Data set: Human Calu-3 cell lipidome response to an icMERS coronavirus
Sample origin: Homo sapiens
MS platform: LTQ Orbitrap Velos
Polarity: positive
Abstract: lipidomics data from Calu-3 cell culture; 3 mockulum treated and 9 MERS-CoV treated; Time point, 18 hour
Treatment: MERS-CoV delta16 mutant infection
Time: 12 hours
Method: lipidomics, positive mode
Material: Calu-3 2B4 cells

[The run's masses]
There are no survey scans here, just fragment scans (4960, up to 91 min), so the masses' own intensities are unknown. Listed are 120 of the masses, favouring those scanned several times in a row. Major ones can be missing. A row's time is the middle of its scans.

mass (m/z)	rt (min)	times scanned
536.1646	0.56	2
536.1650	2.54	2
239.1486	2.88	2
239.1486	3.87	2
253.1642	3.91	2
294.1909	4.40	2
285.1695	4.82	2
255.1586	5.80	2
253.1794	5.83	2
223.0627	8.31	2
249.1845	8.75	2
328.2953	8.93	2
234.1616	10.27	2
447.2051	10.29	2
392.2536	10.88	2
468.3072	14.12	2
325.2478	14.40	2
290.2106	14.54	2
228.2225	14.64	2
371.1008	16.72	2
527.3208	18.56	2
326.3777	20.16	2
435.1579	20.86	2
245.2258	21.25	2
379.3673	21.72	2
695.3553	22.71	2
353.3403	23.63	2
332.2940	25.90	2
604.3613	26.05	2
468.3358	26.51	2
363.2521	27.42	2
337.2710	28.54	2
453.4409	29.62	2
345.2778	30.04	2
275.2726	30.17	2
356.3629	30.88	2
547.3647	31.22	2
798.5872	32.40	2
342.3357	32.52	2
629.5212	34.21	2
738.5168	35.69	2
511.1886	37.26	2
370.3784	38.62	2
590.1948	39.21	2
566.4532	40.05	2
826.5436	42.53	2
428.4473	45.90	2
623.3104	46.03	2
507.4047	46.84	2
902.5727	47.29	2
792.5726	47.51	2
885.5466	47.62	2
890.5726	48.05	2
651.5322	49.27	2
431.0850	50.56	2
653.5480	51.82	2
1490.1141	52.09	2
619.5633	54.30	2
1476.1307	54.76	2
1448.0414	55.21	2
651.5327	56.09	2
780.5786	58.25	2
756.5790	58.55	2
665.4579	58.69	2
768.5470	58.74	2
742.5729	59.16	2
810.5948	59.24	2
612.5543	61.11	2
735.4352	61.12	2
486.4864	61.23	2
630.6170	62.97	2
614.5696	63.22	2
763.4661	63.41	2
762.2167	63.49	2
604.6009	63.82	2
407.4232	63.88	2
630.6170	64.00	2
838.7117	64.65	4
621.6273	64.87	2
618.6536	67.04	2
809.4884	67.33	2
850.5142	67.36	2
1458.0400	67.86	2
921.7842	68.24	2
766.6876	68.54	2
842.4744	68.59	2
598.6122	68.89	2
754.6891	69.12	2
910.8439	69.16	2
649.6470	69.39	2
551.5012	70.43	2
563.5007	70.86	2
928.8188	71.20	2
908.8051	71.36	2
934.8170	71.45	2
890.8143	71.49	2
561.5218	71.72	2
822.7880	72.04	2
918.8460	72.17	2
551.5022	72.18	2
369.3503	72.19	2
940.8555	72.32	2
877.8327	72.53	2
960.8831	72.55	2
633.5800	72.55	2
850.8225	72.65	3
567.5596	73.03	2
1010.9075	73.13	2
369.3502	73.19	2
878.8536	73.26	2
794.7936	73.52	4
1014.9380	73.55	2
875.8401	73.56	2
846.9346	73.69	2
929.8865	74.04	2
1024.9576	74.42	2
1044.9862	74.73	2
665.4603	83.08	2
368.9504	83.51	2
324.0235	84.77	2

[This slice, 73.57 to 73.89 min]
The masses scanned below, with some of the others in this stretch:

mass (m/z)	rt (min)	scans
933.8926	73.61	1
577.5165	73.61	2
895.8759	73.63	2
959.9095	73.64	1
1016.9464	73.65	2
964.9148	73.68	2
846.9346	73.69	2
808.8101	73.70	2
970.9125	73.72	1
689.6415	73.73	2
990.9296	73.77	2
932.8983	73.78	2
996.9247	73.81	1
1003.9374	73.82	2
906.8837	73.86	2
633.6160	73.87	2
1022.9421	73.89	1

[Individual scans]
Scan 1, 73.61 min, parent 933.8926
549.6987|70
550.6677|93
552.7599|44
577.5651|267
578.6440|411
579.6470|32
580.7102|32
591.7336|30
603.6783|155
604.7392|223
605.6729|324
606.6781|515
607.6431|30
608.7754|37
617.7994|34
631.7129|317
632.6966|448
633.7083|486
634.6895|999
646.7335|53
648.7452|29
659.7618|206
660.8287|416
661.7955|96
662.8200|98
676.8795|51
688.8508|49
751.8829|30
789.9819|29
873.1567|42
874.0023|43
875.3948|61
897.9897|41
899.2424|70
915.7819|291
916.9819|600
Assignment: A weak lead: Cer 59:3;O4, C59H113NO5, [M+NH4]+.
Fragment ions:
  m/z 577.5651 C37H73N2O2+
  m/z 603.6783 C43H87+
  m/z 605.6729 C41H85N2+
  m/z 631.7129 C45H91+
  m/z 634.6895 C43H88NO+

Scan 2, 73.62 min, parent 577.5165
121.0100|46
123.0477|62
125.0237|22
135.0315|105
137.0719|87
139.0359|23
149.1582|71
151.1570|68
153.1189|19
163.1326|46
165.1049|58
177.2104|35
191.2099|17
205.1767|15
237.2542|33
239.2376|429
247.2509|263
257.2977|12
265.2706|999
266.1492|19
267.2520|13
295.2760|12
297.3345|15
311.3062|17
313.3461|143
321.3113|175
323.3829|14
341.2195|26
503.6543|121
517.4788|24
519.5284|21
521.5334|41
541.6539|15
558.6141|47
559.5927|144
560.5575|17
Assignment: Ion formula C37H69O4+; adduct and structure open. This scan alone may not settle the call. Some main peaks are unassigned, so the spectrum may be mixed.

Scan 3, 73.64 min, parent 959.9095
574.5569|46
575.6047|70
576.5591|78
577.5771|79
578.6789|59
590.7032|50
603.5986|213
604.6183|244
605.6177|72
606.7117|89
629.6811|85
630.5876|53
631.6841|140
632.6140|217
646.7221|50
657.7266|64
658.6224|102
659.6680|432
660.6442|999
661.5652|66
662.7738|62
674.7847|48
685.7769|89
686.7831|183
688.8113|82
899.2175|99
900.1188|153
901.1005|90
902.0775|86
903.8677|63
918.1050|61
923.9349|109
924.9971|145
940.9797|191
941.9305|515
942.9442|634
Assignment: Best ion formula, uncertain: C61H119N2O5+. Another ion of the same compound would help confirm this.

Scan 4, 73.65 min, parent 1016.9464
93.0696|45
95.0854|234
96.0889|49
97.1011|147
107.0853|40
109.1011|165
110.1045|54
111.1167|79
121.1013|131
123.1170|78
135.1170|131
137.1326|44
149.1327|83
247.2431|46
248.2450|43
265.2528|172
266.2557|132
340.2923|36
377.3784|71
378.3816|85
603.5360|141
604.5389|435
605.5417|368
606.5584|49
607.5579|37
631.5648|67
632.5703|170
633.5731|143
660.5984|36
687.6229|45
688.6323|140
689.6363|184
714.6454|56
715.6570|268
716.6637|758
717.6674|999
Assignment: Best ion formula, uncertain: C65H124NO6+. The selected precursor is its M+2 isotope peak.

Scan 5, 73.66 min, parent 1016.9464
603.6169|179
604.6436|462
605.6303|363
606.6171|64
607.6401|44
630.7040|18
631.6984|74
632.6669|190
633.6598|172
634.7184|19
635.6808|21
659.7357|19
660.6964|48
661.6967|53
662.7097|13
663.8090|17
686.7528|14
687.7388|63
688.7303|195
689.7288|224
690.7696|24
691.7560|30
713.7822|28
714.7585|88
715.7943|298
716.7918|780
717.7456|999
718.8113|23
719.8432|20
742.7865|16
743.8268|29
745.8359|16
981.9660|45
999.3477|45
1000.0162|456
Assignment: Best ion formula, uncertain: C65H124NO6+. The selected precursor is its M+2 isotope peak.

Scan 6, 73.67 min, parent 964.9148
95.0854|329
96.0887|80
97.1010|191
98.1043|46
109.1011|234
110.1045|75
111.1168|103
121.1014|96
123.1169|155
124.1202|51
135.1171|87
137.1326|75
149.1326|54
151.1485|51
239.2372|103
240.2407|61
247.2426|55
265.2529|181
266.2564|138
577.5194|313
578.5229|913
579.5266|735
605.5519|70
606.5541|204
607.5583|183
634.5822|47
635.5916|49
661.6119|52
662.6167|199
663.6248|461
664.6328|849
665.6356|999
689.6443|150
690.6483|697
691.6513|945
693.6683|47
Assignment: Best ion formula, uncertain: C61H120NO6+. The selected precursor is its M+2 isotope peak.

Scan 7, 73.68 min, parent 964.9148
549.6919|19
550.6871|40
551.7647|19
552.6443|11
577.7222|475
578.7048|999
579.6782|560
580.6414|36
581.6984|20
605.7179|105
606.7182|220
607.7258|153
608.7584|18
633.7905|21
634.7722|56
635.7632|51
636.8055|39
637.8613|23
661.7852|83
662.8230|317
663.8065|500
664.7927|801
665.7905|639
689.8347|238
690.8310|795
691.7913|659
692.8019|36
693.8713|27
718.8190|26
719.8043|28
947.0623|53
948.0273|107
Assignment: Best ion formula, uncertain: C61H120NO6+. The selected precursor is its M+2 isotope peak.

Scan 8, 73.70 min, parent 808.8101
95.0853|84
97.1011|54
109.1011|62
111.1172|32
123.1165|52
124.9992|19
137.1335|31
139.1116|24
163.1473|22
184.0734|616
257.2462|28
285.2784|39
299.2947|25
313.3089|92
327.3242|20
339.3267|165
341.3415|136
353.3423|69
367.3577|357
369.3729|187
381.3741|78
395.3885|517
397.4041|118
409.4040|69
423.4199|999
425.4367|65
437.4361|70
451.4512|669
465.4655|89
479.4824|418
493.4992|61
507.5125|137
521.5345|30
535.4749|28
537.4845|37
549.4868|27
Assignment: Fragments with one fitting formula: 123.1165 C9H15+, 109.1011 C8H13+, 97.1011 C7H13+, 95.0853 C7H11+.

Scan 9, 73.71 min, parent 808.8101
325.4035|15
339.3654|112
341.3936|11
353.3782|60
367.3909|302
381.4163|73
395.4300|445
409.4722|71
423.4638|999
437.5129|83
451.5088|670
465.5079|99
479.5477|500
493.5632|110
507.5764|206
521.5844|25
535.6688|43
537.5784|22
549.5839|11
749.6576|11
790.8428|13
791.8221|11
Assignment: Best ion formula, uncertain: C52H106NO4+. This scan alone may not settle the call. Some main peaks are unassigned, so the spectrum may be mixed.

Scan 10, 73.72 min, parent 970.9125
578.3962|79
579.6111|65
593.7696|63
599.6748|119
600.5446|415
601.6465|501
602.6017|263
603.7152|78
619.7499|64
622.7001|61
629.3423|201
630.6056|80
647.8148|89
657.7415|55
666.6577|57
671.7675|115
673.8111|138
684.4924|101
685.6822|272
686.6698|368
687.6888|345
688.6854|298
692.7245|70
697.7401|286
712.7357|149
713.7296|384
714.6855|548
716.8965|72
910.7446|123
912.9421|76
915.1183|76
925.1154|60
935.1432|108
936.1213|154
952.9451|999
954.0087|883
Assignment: Best ion formula, uncertain: C63H120NO5+.

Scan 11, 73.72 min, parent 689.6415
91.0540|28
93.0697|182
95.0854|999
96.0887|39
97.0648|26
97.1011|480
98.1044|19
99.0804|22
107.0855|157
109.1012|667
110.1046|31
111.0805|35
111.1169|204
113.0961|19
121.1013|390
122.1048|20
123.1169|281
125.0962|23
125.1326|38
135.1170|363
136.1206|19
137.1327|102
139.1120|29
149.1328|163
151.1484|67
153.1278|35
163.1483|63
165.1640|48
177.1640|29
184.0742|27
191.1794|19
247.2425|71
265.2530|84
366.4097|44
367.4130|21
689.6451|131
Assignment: Best ion formula, uncertain: C45H85O4+.
Fragment ions:
  m/z 93.0697 C7H9+
  m/z 95.0854 C7H11+
  m/z 97.1011 C7H13+
  m/z 107.0855 C8H11+
  m/z 109.1012 C8H13+
  m/z 111.1169 C8H15+
  m/z 121.1013 C9H13+
  m/z 123.1169 C9H15+
  m/z 135.1170 C10H15+
  m/z 137.1327 C10H17+
  m/z 149.1328 C11H17+
  m/z 151.1484 C11H19+
  m/z 163.1483 C12H19+
  m/z 165.1640 C12H21+
  m/z 247.2425 C18H31+
  m/z 265.2530 C18H33O+
  m/z 689.6451 precursor

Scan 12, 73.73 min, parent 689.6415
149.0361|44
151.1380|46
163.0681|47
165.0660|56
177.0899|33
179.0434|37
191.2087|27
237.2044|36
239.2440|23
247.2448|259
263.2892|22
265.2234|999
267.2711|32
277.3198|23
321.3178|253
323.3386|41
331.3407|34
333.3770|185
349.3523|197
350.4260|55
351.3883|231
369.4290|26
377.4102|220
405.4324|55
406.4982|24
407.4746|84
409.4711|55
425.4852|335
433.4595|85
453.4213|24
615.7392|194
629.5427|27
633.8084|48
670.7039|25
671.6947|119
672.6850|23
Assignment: Best ion formula, uncertain: C45H85O4+. This scan alone may not settle the call. Some main peaks are unassigned, so the spectrum may be mixed.

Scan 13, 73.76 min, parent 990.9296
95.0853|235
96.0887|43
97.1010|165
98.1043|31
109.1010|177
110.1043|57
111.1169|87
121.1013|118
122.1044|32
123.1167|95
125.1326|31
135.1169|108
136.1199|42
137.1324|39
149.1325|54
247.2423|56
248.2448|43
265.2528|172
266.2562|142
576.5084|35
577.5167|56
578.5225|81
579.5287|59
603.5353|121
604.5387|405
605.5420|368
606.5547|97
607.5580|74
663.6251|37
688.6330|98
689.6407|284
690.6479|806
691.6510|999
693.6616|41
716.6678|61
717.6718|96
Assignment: Fragments with one fitting formula: 149.1325 C11H17+, 135.1169 C10H15+, 123.1167 C9H15+, 121.1013 C9H13+, 111.1169 C8H15+, 109.1010 C8H13+, 97.1010 C7H13+, 95.0853 C7H11+.

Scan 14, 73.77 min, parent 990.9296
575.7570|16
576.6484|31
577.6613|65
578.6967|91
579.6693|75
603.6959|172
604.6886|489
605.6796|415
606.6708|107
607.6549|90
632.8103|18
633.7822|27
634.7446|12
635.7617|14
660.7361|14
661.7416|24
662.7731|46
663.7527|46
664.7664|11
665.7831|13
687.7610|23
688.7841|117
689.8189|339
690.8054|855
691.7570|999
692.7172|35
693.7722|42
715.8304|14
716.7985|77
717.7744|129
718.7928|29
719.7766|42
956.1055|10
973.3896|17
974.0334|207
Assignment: Best ion formula, uncertain: C63H122NO6+. The selected precursor is its M+2 isotope peak.

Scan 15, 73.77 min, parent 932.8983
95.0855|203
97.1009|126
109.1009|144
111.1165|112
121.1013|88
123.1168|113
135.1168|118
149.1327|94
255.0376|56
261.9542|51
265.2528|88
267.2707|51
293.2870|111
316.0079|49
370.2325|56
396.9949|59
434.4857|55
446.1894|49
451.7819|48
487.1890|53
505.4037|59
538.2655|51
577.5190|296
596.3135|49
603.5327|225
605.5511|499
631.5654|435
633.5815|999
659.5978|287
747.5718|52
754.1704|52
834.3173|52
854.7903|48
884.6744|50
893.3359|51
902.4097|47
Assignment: Best ion formula, uncertain: C60H118NO5+.
Fragment ions:
  m/z 95.0855 C7H11+
  m/z 97.1009 C7H13+
  m/z 109.1009 C8H13+
  m/z 111.1165 C8H15+
  m/z 121.1013 C9H13+
  m/z 123.1168 C9H15+
  m/z 135.1168 C10H15+
  m/z 149.1327 C11H17+
  m/z 265.2528 C18H33O+
  m/z 577.5190 C37H69O4+
  m/z 605.5511 C39H73O4+
  m/z 633.5815 C41H77O4+

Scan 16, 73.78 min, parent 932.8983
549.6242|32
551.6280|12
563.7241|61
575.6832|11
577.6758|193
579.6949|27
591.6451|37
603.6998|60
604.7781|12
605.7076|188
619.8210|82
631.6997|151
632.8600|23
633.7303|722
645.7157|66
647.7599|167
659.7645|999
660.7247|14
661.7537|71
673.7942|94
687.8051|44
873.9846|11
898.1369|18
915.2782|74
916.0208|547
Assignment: Best ion formula, uncertain: C60H118NO5+. This scan alone may not settle the call.

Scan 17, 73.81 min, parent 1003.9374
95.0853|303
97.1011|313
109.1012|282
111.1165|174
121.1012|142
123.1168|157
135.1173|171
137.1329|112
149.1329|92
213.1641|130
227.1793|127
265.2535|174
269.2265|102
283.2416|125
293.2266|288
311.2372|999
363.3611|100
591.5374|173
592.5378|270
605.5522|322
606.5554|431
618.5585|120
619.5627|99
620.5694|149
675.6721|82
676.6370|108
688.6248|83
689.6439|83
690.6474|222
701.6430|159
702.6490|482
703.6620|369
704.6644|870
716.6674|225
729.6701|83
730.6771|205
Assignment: Best ion formula, uncertain: C64H124NO6+.

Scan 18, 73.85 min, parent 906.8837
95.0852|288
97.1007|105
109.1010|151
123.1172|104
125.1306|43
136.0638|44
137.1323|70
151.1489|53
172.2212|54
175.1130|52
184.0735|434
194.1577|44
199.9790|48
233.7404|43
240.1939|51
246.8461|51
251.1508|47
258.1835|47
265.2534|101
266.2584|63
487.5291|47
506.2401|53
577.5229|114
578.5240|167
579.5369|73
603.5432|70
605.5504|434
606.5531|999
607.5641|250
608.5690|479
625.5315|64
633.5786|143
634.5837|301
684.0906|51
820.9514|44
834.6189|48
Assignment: Fragments with one fitting formula: 151.1489 C11H19+, 137.1323 C10H17+, 123.1172 C9H15+, 109.1010 C8H13+, 97.1007 C7H13+, 95.0852 C7H11+.

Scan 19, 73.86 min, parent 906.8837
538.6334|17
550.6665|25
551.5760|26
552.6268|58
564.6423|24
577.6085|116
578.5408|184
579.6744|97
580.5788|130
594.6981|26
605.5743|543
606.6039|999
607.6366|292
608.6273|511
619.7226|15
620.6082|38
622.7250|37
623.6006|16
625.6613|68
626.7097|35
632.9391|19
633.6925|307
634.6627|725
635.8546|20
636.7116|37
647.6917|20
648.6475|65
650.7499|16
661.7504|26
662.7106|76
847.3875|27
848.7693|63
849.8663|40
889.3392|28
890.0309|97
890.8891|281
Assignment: Best ion formula, uncertain: C58H116NO5+. This scan alone may not settle the call.

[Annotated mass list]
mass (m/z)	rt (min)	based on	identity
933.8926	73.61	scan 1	tentatively Cer 59:3;O4, C59H113NO5 [M+NH4]+
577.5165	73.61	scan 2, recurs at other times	probably C37H69O4+ (the spectrum may be mixed) (perhaps background, or a peak's tail)
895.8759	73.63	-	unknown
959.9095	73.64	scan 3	tentatively C61H119N2O5+
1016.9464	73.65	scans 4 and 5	perhaps an isotope peak of C65H124NO6+
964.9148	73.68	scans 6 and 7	perhaps an isotope peak of C61H120NO6+
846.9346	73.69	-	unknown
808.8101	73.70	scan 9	tentatively C52H106NO4+ (the spectrum may be mixed)
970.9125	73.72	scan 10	tentatively C63H120NO5+
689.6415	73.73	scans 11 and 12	tentatively C45H85O4+
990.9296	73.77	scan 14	perhaps an isotope peak of C63H122NO6+
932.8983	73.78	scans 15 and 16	tentatively C60H118NO5+
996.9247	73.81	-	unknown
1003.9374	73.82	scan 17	perhaps an isotope peak of C64H124NO6+
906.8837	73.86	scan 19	tentatively C58H116NO5+
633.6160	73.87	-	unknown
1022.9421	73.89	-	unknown